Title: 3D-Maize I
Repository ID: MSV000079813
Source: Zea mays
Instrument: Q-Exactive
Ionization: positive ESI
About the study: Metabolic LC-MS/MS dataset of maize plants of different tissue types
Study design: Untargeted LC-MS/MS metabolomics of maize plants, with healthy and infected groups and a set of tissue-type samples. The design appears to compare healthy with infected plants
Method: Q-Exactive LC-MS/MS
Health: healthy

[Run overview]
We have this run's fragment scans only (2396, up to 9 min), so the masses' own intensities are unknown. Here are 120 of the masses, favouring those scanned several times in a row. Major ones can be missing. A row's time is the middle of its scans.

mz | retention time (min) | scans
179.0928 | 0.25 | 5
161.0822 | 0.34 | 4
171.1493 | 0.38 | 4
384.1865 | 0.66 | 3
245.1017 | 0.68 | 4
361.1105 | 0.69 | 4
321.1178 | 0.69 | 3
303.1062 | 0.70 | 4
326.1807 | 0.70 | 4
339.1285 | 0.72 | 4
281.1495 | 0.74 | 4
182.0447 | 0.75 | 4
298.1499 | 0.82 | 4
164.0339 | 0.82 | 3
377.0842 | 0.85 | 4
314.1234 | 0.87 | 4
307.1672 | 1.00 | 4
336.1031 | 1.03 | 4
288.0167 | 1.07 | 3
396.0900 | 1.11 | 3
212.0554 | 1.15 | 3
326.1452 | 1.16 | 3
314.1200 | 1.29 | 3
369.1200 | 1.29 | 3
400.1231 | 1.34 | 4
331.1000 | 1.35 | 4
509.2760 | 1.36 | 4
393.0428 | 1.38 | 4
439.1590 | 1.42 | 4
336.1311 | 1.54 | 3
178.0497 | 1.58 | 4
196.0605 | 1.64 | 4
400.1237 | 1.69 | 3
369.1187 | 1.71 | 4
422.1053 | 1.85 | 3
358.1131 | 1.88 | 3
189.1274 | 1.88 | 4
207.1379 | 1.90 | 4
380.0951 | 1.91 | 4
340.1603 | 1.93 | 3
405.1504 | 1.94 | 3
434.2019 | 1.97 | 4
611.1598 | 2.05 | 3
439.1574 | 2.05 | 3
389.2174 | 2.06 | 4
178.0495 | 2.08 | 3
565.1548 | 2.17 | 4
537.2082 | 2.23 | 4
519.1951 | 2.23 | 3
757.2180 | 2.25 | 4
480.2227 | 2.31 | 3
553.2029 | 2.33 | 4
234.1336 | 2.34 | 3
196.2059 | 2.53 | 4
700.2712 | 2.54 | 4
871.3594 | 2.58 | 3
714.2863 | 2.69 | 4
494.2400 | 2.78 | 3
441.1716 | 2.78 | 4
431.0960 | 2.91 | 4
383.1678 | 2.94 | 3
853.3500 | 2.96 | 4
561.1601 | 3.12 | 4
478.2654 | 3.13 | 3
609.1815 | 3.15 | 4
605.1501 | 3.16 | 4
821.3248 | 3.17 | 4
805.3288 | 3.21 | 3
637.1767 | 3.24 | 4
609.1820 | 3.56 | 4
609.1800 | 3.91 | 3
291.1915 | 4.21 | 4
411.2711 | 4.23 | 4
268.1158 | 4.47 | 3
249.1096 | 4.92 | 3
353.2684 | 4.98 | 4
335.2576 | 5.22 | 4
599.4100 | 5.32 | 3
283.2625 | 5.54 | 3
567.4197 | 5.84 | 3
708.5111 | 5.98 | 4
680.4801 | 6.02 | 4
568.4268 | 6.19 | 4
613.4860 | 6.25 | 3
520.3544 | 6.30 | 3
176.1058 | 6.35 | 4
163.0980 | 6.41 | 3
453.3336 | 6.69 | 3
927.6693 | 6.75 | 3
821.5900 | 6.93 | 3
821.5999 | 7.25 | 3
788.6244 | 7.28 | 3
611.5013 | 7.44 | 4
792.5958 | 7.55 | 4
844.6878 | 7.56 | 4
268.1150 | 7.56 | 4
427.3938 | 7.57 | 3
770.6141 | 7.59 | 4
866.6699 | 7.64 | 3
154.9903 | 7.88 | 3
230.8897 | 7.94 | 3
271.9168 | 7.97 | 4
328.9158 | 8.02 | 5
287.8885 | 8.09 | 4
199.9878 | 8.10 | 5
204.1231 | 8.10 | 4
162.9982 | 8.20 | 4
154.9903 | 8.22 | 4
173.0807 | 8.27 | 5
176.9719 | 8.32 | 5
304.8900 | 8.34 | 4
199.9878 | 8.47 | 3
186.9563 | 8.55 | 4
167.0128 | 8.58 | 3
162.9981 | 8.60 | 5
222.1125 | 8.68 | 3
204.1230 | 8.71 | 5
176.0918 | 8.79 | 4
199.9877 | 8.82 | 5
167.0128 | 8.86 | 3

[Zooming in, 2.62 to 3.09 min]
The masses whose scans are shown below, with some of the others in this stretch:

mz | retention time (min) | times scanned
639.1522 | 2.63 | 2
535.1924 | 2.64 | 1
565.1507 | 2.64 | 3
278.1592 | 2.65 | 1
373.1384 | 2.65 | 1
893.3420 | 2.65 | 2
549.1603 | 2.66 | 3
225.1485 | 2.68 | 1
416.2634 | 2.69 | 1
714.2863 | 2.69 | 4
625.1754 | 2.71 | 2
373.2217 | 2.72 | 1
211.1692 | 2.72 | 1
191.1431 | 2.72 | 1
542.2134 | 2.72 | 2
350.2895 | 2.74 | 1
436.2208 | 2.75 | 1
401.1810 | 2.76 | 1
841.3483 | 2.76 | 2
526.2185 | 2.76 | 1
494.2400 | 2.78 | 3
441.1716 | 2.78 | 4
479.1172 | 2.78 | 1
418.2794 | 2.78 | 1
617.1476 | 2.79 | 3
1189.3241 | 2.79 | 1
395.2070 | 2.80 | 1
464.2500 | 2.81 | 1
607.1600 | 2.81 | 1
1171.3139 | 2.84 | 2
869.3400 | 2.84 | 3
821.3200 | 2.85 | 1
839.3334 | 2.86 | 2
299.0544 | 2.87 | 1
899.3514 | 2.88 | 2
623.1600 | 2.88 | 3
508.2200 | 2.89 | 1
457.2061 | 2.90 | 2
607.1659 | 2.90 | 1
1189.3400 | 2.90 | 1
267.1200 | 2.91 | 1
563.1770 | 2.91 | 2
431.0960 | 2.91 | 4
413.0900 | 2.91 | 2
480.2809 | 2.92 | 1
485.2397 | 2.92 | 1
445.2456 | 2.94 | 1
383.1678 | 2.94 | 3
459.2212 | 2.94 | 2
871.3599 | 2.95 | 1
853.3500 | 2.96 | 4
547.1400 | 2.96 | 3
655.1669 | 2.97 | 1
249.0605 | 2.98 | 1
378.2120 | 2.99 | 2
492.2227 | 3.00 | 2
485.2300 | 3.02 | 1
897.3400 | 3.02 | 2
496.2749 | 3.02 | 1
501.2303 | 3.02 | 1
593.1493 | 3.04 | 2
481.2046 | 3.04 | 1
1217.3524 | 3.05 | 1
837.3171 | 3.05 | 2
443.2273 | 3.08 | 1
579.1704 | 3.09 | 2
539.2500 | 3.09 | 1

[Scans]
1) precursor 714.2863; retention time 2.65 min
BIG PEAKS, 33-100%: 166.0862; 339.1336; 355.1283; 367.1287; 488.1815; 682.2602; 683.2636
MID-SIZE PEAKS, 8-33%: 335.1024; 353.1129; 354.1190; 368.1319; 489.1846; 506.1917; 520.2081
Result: Likely formula C35H43N3O13 ([M+H]+, ion C35H44N3O13+). Confidence 0.77.
Annotated peaks: 166.0862 = C9H12NO2+; 335.1024 = C19H15N2O4+; 339.1336 = C19H19N2O4+; 353.1129 = C19H17N2O5+; 354.1190 = C16H20NO8+; 355.1283 = C19H19N2O5+; 367.1287 = C20H19N2O5+; 488.1815 = C27H26N3O6+; 506.1917 = C27H28N3O7+; 520.2081 = C28H30N3O7+ (loss of C7H14O6); 682.2602 = C34H40N3O12+ (loss of CH4O)

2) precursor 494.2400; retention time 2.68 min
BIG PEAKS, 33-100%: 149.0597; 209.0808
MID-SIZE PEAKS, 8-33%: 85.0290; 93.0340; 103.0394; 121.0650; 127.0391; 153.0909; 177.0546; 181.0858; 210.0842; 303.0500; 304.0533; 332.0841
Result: Likely formula C25H32O9 ([M+NH4]+, ion C25H36NO9+). A better scan would help confirm this. Confidence 0.82.
Annotated peaks: 85.0290 = C4H5O2+; 93.0340 = C6H5O+; 103.0394 = C4H7O3+; 121.0650 = C8H9O+; 127.0391 = C6H7O3+; 149.0597 = C9H9O2+; 153.0909 = C9H13O2+; 177.0546 = C10H9O3+; 181.0858 = C10H13O3+; 209.0808 = C11H13O4+
Ranked candidates for C25H32O9 [M+NH4]+: COc1cc(C(OC(C)=O)C(C)Oc2c(OC)cc(C=CCO)cc2OC)cc(OC)c1OC, p=10%; not listed, p=90%

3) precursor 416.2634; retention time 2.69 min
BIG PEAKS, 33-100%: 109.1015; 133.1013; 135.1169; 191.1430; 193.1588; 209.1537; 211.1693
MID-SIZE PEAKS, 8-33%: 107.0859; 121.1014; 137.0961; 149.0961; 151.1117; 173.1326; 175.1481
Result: Likely formula C21H34O7 ([M+NH4]+, ion C21H38NO7+). Confidence 0.96.
Annotated peaks: 107.0859 = C8H11+; 109.1015 = C8H13+; 121.1014 = C9H13+; 133.1013 = C10H13+; 135.1169 = C10H15+; 137.0961 = C9H13O+; 149.0961 = C10H13O+; 151.1117 = C10H15O+; 173.1326 = C13H17+; 175.1481 = C13H19+; 191.1430 = C13H19O+; 193.1588 = C13H21O+; 209.1537 = C13H21O2+; 211.1693 = C13H23O2+

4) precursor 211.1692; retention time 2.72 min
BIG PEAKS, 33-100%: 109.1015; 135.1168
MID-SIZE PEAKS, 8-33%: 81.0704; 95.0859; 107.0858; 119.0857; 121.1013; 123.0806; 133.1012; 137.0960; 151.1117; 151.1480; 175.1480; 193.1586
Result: Ion formula C13H23O2+; adduct and structure open. Confidence 1.00.
Annotated peaks: 81.0704 = C6H9+ (loss of C7H14O2); 95.0859 = C7H11+ (loss of C6H12O2); 107.0858 = C8H11+ (loss of C5H12O2); 109.1015 = C8H13+ (loss of C5H10O2); 121.1013 = C9H13+ (loss of C4H10O2); 123.0806 = C8H11O+ (loss of C5H12O); 133.1012 = C10H13+; 135.1168 = C10H15+ (loss of C3H8O2); 137.0960 = C9H13O+ (loss of C4H10O); 151.1117 = C10H15O+ (loss of C3H8O); 151.1480 = C11H19+ (loss of C2H4O2); 175.1480 = C13H19+ (loss of 2 H2O); 193.1586 = C13H21O+ (loss of H2O)

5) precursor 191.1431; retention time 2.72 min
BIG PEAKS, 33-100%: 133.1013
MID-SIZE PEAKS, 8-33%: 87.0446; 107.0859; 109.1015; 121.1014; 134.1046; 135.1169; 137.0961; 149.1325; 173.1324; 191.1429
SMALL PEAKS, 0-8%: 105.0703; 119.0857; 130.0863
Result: Ion formula C13H19O+; adduct and structure open. Confidence 1.00.
Annotated peaks: 105.0703 = C8H9+ (loss of C5H10O); 107.0859 = C8H11+ (loss of C5H8O); 109.1015 = C8H13+ (loss of C5H6O); 119.0857 = C9H11+ (loss of C4H8O); 121.1014 = C9H13+ (loss of C4H6O); 133.1013 = C10H13+ (loss of C3H6O); 135.1169 = C10H15+ (loss of C3H4O); 137.0961 = C9H13O+ (loss of C4H6); 149.1325 = C11H17+ (loss of C2H2O); 173.1324 = C13H17+ (loss of H2O); 191.1429 = C13H19O+ precursor

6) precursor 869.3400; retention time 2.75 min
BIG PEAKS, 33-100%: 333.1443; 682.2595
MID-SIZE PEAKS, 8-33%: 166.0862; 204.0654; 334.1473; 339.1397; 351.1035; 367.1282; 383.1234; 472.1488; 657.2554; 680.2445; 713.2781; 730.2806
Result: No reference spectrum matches. No formula scored well.

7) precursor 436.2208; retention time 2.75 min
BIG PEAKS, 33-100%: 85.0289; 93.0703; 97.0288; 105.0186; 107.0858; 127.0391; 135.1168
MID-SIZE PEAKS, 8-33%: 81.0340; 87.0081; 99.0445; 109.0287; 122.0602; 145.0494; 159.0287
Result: Ion formula C19H34NO10+; adduct and structure open. Confidence 1.00.
Annotated peaks: 81.0340 = C5H5O+; 85.0289 = C4H5O2+; 87.0081 = C3H3O3+; 93.0703 = C7H9+; 97.0288 = C5H5O2+; 99.0445 = C5H7O2+; 105.0186 = C3H5O4+; 107.0858 = C8H11+; 109.0287 = C6H5O2+; 127.0391 = C6H7O3+; 135.1168 = C10H15+; 145.0494 = C6H9O4+; 159.0287 = C6H7O5+

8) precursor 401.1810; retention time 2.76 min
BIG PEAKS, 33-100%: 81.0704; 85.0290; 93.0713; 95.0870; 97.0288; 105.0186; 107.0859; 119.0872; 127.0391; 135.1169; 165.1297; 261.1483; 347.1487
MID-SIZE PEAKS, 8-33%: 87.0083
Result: Ion formula C19H29O9+; adduct and structure open. Confidence 0.98.
Annotated peaks: 81.0704 = C6H9+; 85.0290 = C4H5O2+; 87.0083 = C3H3O3+; 97.0288 = C5H5O2+; 105.0186 = C3H5O4+; 107.0859 = C8H11+; 127.0391 = C6H7O3+; 135.1169 = C10H15+; 261.1483 = C16H21O3+ (loss of C3H8O6); 347.1487 = C19H23O6+ (loss of 3 H2O)

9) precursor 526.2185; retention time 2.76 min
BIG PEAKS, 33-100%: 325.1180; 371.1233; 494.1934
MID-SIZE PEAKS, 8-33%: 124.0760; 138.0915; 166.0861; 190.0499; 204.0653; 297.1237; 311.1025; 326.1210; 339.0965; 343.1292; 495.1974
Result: Likely formula C27H31N3O8 ([M+H]+, ion C27H32N3O8+). Confidence 0.75.
Annotated peaks: 124.0760 = C7H10NO+; 138.0915 = C8H12NO+; 166.0861 = C9H12NO2+; 190.0499 = C10H8NO3+; 204.0653 = C11H10NO3+; 297.1237 = C17H17N2O3+; 311.1025 = C17H15N2O4+; 325.1180 = C18H17N2O4+; 339.0965 = C15H17NO8+•; 343.1292 = C18H19N2O5+ (loss of C9H13NO3); 371.1233 = C19H19N2O6+ (loss of C8H13NO2); 494.1934 = C26H28N3O7+ (loss of CH4O)

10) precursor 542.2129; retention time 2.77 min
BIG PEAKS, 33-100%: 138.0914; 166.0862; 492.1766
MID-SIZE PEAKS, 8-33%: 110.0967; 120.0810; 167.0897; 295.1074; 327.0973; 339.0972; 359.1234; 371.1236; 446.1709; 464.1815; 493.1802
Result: Likely formula C27H31N3O9 ([M+H]+, ion C27H32N3O9+). Confidence 0.97.
Annotated peaks: 110.0967 = C7H12N+; 120.0810 = C8H10N+; 138.0914 = C8H12NO+; 166.0862 = C9H12NO2+; 295.1074 = C17H15N2O3+; 327.0973 = C17H15N2O5+; 339.0972 = C18H15N2O5+; 359.1234 = C18H19N2O6+ (loss of C9H13NO3); 371.1236 = C19H19N2O6+ (loss of C8H13NO3); 446.1709 = C25H24N3O5+; 464.1815 = C25H26N3O6+ (loss of C2H6O3); 492.1766 = C26H26N3O7+

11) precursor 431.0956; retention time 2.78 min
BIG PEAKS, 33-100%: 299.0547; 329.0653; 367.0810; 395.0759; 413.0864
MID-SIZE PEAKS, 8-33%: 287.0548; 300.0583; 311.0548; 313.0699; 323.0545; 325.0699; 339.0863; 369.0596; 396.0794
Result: Ion formula C21H19O10+; adduct and structure open. Confidence 0.99. Likely class: Flavonoids.
Annotated peaks: 287.0548 = C15H11O6+ (loss of C6H8O4); 299.0547 = C16H11O6+ (loss of C5H8O4); 311.0548 = C17H11O6+ (loss of C4H8O4); 313.0699 = C17H13O6+ (loss of C4H6O4); 323.0545 = C18H11O6+ (loss of C3H8O4); 325.0699 = C18H13O6+ (loss of C3H6O4); 329.0653 = C17H13O7+ (loss of C4H6O3); 339.0863 = C19H15O6+ (loss of C2H4O4); 367.0810 = C20H15O7+ (loss of CH2O2 + H2O); 369.0596 = C19H13O8+ (loss of C2H6O2); 395.0759 = C21H15O8+ (loss of 2 H2O); 413.0864 = C21H17O9+ (loss of H2O)

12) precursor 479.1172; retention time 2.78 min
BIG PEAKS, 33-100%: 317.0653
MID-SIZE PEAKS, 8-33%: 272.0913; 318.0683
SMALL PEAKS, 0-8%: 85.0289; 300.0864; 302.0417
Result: [M+H]+ of Isorhamnetin-3-O-glucoside (C22H22O12); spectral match. COc1cc(-c2oc3cc(O)cc(O)c3c(=O)c2OC2OC(CO)C(O)C(O)C2O)ccc1O A positional isomer or stereoisomer could give the same spectrum. Compound class: Phenylpropanoids and polyketides > Flavonoids.
Annotated peaks: 85.0289 = C4H5O2+; 317.0653 = C16H13O7+ (loss of C6H10O5)

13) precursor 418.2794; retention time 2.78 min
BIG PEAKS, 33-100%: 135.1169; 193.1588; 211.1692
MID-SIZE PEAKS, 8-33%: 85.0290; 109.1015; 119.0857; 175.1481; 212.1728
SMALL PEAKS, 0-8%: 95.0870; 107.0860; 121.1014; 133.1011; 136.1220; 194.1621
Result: Likely formula C21H36O7 ([M+NH4]+, ion C21H40NO7+). Confidence 0.88.
Annotated peaks: 85.0290 = C4H5O2+; 107.0860 = C8H11+; 109.1015 = C8H13+; 119.0857 = C9H11+; 121.1014 = C9H13+; 133.1011 = C10H13+; 135.1169 = C10H15+; 175.1481 = C13H19+; 193.1588 = C13H21O+; 211.1692 = C13H23O2+

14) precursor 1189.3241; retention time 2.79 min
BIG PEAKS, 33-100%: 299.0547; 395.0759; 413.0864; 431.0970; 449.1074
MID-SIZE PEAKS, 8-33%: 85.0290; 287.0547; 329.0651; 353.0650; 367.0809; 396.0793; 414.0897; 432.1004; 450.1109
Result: Ion formula C54H61O30+; adduct and structure open. Confidence 0.99. Likely class: Flavonoids.
Annotated peaks: 85.0290 = C4H5O2+; 287.0547 = C15H11O6+; 299.0547 = C16H11O6+; 329.0651 = C17H13O7+; 353.0650 = C19H13O7+; 367.0809 = C20H15O7+; 395.0759 = C21H15O8+; 413.0864 = C21H17O9+; 431.0970 = C21H19O10+; 449.1074 = C21H21O11+

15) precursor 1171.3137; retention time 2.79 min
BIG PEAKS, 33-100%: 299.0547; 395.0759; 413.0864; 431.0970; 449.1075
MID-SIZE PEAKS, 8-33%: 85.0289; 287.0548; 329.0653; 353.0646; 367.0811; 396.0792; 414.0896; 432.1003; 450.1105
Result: Ion formula C54H59O29+; adduct and structure open. This ion alone may not settle the call. Confidence 0.96.
Annotated peaks: 85.0289 = C4H5O2+; 287.0548 = C15H11O6+; 299.0547 = C16H11O6+; 329.0653 = C17H13O7+; 353.0646 = C19H13O7+; 367.0811 = C20H15O7+; 395.0759 = C21H15O8+; 413.0864 = C21H17O9+; 431.0970 = C21H19O10+; 449.1075 = C21H21O11+

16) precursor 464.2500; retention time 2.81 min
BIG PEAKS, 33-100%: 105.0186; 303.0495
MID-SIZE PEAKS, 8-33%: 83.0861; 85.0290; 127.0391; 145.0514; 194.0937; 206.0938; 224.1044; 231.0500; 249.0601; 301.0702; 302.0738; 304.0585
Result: Best ion formula, uncertain: C21H38NO10+. This spectrum alone may not be enough to confirm it.

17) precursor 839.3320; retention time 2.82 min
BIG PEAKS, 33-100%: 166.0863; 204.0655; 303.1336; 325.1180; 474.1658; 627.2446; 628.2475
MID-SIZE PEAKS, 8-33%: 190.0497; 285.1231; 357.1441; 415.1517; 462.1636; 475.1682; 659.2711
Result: Likely formula C41H50N4O15 ([M+H]+, ion C41H51N4O15+). Confidence 0.96. Likely class: Tetrapyrroles and derivatives.
Annotated peaks: 166.0863 = C9H12NO2+; 190.0497 = C10H8NO3+; 204.0655 = C11H10NO3+; 285.1231 = C16H17N2O3+; 303.1336 = C16H19N2O4+; 325.1180 = C18H17N2O4+; 357.1441 = C19H21N2O5+; 415.1517 = C21H23N2O7+; 474.1658 = C26H24N3O6+

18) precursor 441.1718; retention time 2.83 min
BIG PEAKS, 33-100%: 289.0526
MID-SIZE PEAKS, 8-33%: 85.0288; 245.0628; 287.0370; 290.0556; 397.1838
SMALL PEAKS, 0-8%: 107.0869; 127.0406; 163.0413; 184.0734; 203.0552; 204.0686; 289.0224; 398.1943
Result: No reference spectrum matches. No formula scored well. Neutral losses: CO2 to 397.1838. Low-mass fragments fit 85.0288 C4H5O2+.

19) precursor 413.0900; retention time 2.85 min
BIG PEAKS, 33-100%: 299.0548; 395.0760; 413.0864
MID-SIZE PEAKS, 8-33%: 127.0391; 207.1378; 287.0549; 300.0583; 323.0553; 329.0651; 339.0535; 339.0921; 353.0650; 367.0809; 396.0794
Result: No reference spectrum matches. No formula scored well.

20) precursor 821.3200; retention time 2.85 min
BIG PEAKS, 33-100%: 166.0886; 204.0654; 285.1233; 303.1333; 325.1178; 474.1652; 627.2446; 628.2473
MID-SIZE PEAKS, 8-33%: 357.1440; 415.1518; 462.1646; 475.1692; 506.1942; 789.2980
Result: Elutes with scan 17, and the two masses fit one molecule, C41H50N4O15, as [M+H]+ there and [M+H-H2O]+ here. The ion is then C41H49N4O14+.
Annotated peaks: 204.0654 = C11H10NO3+; 285.1233 = C16H17N2O3+; 303.1333 = C16H19N2O4+; 325.1178 = C18H17N2O4+; 357.1440 = C19H21N2O5+; 415.1518 = C21H23N2O7+; 474.1652 = C26H24N3O6+; 506.1942 = C27H28N3O7+; 789.2980 = C40H45N4O13+ (loss of CH4O)
Ranked candidates: COC(=O)C1C(=O)c2c([nH]c(Cc3[nH]c(C=O)c(C)c3CCOC3OC(CO)C(O)C(O)C3O)c2C)C1c1[nH]c(C=C2NC(=O)C(C3CO3)=C2C)c(C)c1CCC(=O)O as [M+H]+ (in silico), p=8%; Ep-PxB-2, COC(=O)C1C(=O)c2c([nH]c(Cc3[nH]c(C=O)c(C)c3CCOC3OC(CO)C(O)C(O)C3O)c2C)C1c1[nH]c(C=C2NC(=O)C(C(O)CO)=C2C)c(C)c1CCC(=O)O as [M+H-H2O]+, p=5%; not listed, p=87%

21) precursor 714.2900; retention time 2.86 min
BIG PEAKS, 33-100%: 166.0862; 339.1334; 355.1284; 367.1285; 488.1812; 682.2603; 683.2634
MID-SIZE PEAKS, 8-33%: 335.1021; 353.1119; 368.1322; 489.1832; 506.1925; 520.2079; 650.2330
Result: Likely formula C35H43N3O13 ([M+H]+, ion C35H44N3O13+). Confidence 0.77.
Annotated peaks: 166.0862 = C9H12NO2+; 335.1021 = C19H15N2O4+; 339.1334 = C19H19N2O4+; 353.1119 = C16H19NO8+•; 355.1284 = C19H19N2O5+; 367.1285 = C20H19N2O5+; 488.1812 = C27H26N3O6+; 506.1925 = C27H28N3O7+; 520.2079 = C28H30N3O7+ (loss of C7H14O6); 650.2330 = C33H36N3O11+; 682.2603 = C34H40N3O12+ (loss of CH4O)

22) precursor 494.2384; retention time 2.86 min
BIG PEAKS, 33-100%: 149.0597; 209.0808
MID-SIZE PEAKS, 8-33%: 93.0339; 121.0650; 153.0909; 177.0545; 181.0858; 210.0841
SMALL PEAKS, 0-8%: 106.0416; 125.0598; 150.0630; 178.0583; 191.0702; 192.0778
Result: Likely formula C25H32O9 ([M+NH4]+, ion C25H36NO9+). Confidence 0.99.
Annotated peaks: 93.0339 = C6H5O+; 121.0650 = C8H9O+; 125.0598 = C7H9O2+; 149.0597 = C9H9O2+; 153.0909 = C9H13O2+; 177.0545 = C10H9O3+; 181.0858 = C10H13O3+; 209.0808 = C11H13O4+
Ranked candidates for C25H32O9 [M+NH4]+: COc1cc(C(OC(C)=O)C(C)Oc2c(OC)cc(C=CCO)cc2OC)cc(OC)c1OC, p=12%; not listed, p=88%

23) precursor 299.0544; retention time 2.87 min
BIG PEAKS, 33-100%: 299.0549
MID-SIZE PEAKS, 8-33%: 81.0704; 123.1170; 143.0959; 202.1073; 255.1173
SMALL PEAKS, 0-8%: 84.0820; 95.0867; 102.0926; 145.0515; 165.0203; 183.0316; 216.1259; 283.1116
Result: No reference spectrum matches. No formula scored well. Low-mass fragments fit 81.0704 C6H9+.

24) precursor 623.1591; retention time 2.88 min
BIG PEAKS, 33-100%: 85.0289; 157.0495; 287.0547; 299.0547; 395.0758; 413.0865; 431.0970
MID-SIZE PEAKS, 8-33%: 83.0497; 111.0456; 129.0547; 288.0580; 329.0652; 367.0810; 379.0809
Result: Likely formula C28H30O16 ([M+H]+, ion C28H31O16+). Confidence 0.94.
Annotated peaks: 83.0497 = C5H7O+; 85.0289 = C4H5O2+; 129.0547 = C6H9O3+; 157.0495 = C7H9O4+; 287.0547 = C15H11O6+; 299.0547 = C16H11O6+; 329.0652 = C17H13O7+; 367.0810 = C20H15O7+; 379.0809 = C21H15O7+; 395.0758 = C21H15O8+; 413.0865 = C21H17O9+; 431.0970 = C21H19O10+ (loss of C7H12O6)

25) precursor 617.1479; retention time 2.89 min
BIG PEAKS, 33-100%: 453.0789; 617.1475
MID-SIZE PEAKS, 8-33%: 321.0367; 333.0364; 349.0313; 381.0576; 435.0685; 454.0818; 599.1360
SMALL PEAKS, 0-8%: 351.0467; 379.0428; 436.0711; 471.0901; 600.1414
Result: Likely 2''-O-rhamnosylisoorietin, CC1OC(OC2C(c3c(O)cc4oc(-c5ccc(O)c(O)c5)cc(=O)c4c3O)OC(CO)C(O)C2O)C(O)C(O)C1O or a close isomer (C27H30O15, [M+Na]+). Confidence 0.85.
Annotated peaks: 321.0367 = C16H10NaO6+; 333.0364 = C17H10NaO6+; 349.0313 = C17H10NaO7+; 351.0467 = C17H12NaO7+; 379.0428 = C18H12NaO8+; 381.0576 = C18H14NaO8+; 435.0685 = C21H16NaO9+ (loss of C6H14O6); 453.0789 = C21H18NaO10+ (loss of C6H12O5); 471.0901 = C21H20NaO11+ (loss of C6H10O4); 599.1360 = C27H28NaO14+ (loss of H2O); 617.1475 = C27H30NaO15+ precursor
Ranked candidates for C27H30O15 [M+Na]+: 2''-O-rhamnosylisoorietin, CC1OC(OC2C(c3c(O)cc4oc(-c5ccc(O)c(O)c5)cc(=O)c4c3O)OC(CO)C(O)C2O)C(O)C(O)C1O, p=33%; Orientin 2''-O-rhamnoside, CC1OC(OC2C(c3c(O)cc(O)c4c(=O)cc(-c5ccc(O)c(O)c5)oc34)OC(CO)C(O)C2O)C(O)C(O)C1O, p=4%; not listed, p=63%

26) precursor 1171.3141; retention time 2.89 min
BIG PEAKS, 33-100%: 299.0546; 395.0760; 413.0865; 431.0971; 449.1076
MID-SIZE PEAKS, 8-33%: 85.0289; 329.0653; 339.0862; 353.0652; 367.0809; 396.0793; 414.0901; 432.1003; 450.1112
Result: Best ion formula, uncertain: C54H59O29+. This ion alone may not settle the call. Confidence 0.84.
Annotated peaks: 85.0289 = C4H5O2+; 299.0546 = C16H11O6+; 329.0653 = C17H13O7+; 339.0862 = C19H15O6+; 353.0652 = C19H13O7+; 367.0809 = C20H15O7+; 395.0760 = C21H15O8+; 413.0865 = C21H17O9+; 431.0971 = C21H19O10+; 449.1076 = C21H21O11+

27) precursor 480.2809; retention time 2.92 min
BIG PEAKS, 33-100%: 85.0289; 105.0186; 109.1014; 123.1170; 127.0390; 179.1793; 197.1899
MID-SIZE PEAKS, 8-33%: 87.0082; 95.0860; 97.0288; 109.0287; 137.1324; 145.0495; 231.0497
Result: Likely formula C22H38O10 ([M+NH4]+, ion C22H42NO10+). Confidence 0.99.
Annotated peaks: 85.0289 = C4H5O2+; 87.0082 = C3H3O3+; 95.0860 = C7H11+; 97.0288 = C5H5O2+; 105.0186 = C3H5O4+; 109.0287 = C6H5O2+; 109.1014 = C8H13+; 123.1170 = C9H15+; 127.0390 = C6H7O3+; 137.1324 = C10H17+; 145.0495 = C6H9O4+; 179.1793 = C13H23+; 197.1899 = C13H25O+; 231.0497 = C9H11O7+

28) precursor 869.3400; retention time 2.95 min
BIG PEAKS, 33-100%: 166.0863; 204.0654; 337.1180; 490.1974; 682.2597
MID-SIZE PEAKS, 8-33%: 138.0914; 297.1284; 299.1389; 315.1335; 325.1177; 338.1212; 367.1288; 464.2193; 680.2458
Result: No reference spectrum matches. No formula scored well.

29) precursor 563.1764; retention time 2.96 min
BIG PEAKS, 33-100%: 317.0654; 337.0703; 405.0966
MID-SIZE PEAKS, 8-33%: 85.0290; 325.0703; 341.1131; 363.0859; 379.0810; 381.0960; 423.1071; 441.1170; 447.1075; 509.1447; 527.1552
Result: Likely formula C27H30O13 ([M+H]+, ion C27H31O13+). Confidence 0.96.
Annotated peaks: 85.0290 = C4H5O2+; 317.0654 = C16H13O7+; 325.0703 = C18H13O6+; 337.0703 = C19H13O6+; 381.0960 = C21H17O7+ (loss of C6H14O6); 441.1170 = C23H21O9+ (loss of C4H10O4); 447.1075 = C25H19O8+; 509.1447 = C27H25O10+ (loss of 3 H2O); 527.1552 = C27H27O11+ (loss of 2 H2O)

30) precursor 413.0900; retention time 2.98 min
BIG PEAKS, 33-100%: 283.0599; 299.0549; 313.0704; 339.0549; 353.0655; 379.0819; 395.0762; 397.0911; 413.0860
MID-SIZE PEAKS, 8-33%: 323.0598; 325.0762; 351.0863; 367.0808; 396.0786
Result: Best ion formula, uncertain: C14H21O14+. May be an in-source fragment. Much of the strong signal is not assigned to this ion.

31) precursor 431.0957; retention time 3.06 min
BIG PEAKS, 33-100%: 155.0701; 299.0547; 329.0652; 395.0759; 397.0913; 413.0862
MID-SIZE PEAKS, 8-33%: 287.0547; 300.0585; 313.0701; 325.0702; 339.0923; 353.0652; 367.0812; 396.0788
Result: Ion formula C21H19O10+; adduct and structure open. Confidence 0.99. Likely class: Flavonoids.
Annotated peaks: 155.0701 = C8H11O3+; 287.0547 = C15H11O6+ (loss of C6H8O4); 299.0547 = C16H11O6+ (loss of C5H8O4); 313.0701 = C17H13O6+ (loss of C4H6O4); 325.0702 = C18H13O6+ (loss of C3H6O4); 329.0652 = C17H13O7+ (loss of C4H6O3); 353.0652 = C19H13O7+ (loss of C2H6O3); 367.0812 = C20H15O7+ (loss of CH2O2 + H2O); 395.0759 = C21H15O8+ (loss of 2 H2O); 413.0862 = C21H17O9+ (loss of H2O)

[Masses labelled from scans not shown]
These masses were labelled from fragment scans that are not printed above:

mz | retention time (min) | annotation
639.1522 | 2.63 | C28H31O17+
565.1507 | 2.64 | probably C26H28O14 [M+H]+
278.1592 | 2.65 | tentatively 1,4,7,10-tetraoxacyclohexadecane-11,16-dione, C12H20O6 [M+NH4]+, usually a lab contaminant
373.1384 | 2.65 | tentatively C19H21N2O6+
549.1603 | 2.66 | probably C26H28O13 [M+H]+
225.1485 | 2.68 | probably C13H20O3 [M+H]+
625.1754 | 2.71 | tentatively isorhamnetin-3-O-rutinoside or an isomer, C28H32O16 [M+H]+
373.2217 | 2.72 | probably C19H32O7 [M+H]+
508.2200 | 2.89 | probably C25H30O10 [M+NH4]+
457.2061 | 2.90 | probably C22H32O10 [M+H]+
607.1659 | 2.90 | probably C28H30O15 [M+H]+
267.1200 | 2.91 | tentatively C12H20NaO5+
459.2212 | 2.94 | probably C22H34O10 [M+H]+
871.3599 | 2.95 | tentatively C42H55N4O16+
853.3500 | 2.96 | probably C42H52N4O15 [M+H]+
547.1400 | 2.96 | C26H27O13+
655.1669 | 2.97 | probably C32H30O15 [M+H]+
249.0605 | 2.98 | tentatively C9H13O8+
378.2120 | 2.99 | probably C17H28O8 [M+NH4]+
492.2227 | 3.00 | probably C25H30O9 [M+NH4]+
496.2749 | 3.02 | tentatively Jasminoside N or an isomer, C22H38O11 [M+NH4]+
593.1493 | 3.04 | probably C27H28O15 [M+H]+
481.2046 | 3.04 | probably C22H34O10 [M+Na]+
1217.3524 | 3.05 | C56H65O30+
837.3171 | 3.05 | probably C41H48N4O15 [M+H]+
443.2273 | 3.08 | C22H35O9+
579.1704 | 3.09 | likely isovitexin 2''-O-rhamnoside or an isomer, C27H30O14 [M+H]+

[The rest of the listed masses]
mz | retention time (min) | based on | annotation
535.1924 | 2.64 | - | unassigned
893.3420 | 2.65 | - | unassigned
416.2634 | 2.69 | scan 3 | probably C21H34O7 [M+NH4]+
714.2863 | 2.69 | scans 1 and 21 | probably C35H43N3O13 [M+H]+
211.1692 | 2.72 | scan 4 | C13H23O2+
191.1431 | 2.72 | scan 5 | C13H19O+
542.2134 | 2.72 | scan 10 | probably C27H31N3O9 [M+H]+
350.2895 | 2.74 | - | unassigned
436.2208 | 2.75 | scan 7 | C19H34NO10+
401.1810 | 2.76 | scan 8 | C19H29O9+
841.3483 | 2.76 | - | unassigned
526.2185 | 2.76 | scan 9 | probably C27H31N3O8 [M+H]+
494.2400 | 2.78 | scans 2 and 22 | probably C25H32O9 [M+NH4]+
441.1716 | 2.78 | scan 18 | unassigned
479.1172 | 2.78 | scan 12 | putatively Isorhamnetin-3-O-glucoside or an isomer, C22H22O12 [M+H]+
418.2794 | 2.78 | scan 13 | probably C21H36O7 [M+NH4]+
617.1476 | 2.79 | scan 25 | likely 2''-O-rhamnosylisoorietin or an isomer, C27H30O15 [M+Na]+
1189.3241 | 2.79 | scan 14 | C54H61O30+
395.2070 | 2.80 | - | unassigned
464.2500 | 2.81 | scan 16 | tentatively C21H38NO10+
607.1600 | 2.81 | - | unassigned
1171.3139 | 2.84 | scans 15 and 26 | probably C54H59O29+
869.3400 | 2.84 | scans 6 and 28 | unassigned
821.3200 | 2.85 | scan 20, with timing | probably [M+H-H2O]+ of the molecule that gives 839.3334 (C41H50N4O15)
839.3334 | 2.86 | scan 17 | probably C41H50N4O15 [M+H]+
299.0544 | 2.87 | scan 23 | unassigned
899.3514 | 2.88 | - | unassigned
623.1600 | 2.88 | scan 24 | probably C28H30O16 [M+H]+
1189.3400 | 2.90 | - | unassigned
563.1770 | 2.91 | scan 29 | probably C27H30O13 [M+H]+
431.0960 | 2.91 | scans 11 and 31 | C21H19O10+
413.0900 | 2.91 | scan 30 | tentatively C14H21O14+ (the spectrum may be mixed)
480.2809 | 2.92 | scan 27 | probably C22H38O10 [M+NH4]+
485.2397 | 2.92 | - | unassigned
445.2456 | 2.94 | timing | probably [M+H-H2O]+ of the molecule that gives 480.2809 (C22H38O10)
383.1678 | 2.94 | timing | probably [M+Na]+ of the molecule that gives 378.2120 (C17H28O8)
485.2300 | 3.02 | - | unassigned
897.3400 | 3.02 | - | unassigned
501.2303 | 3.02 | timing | probably [M+Na]+ of the molecule that gives 496.2749 (tentatively Jasminoside N or an isomer)
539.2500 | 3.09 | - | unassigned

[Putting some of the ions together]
- At 2.86 min, 2 masses probably come from one molecule, C41H50N4O15: 839.3334 [M+H]+ and 821.3200 [M+H-H2O]+.
- At 2.92 min, 2 masses probably come from one molecule, C22H38O10: 480.2809 [M+NH4]+ and 445.2456 [M+H-H2O]+.
- At 2.99 min, 2 masses probably come from one molecule, C17H28O8: 378.2120 [M+NH4]+ and 383.1678 [M+Na]+.
- At 3.02 min, 2 masses probably come from one molecule, tentatively Jasminoside N or an isomer (C22H38O11): 496.2749 [M+NH4]+ and 501.2303 [M+Na]+.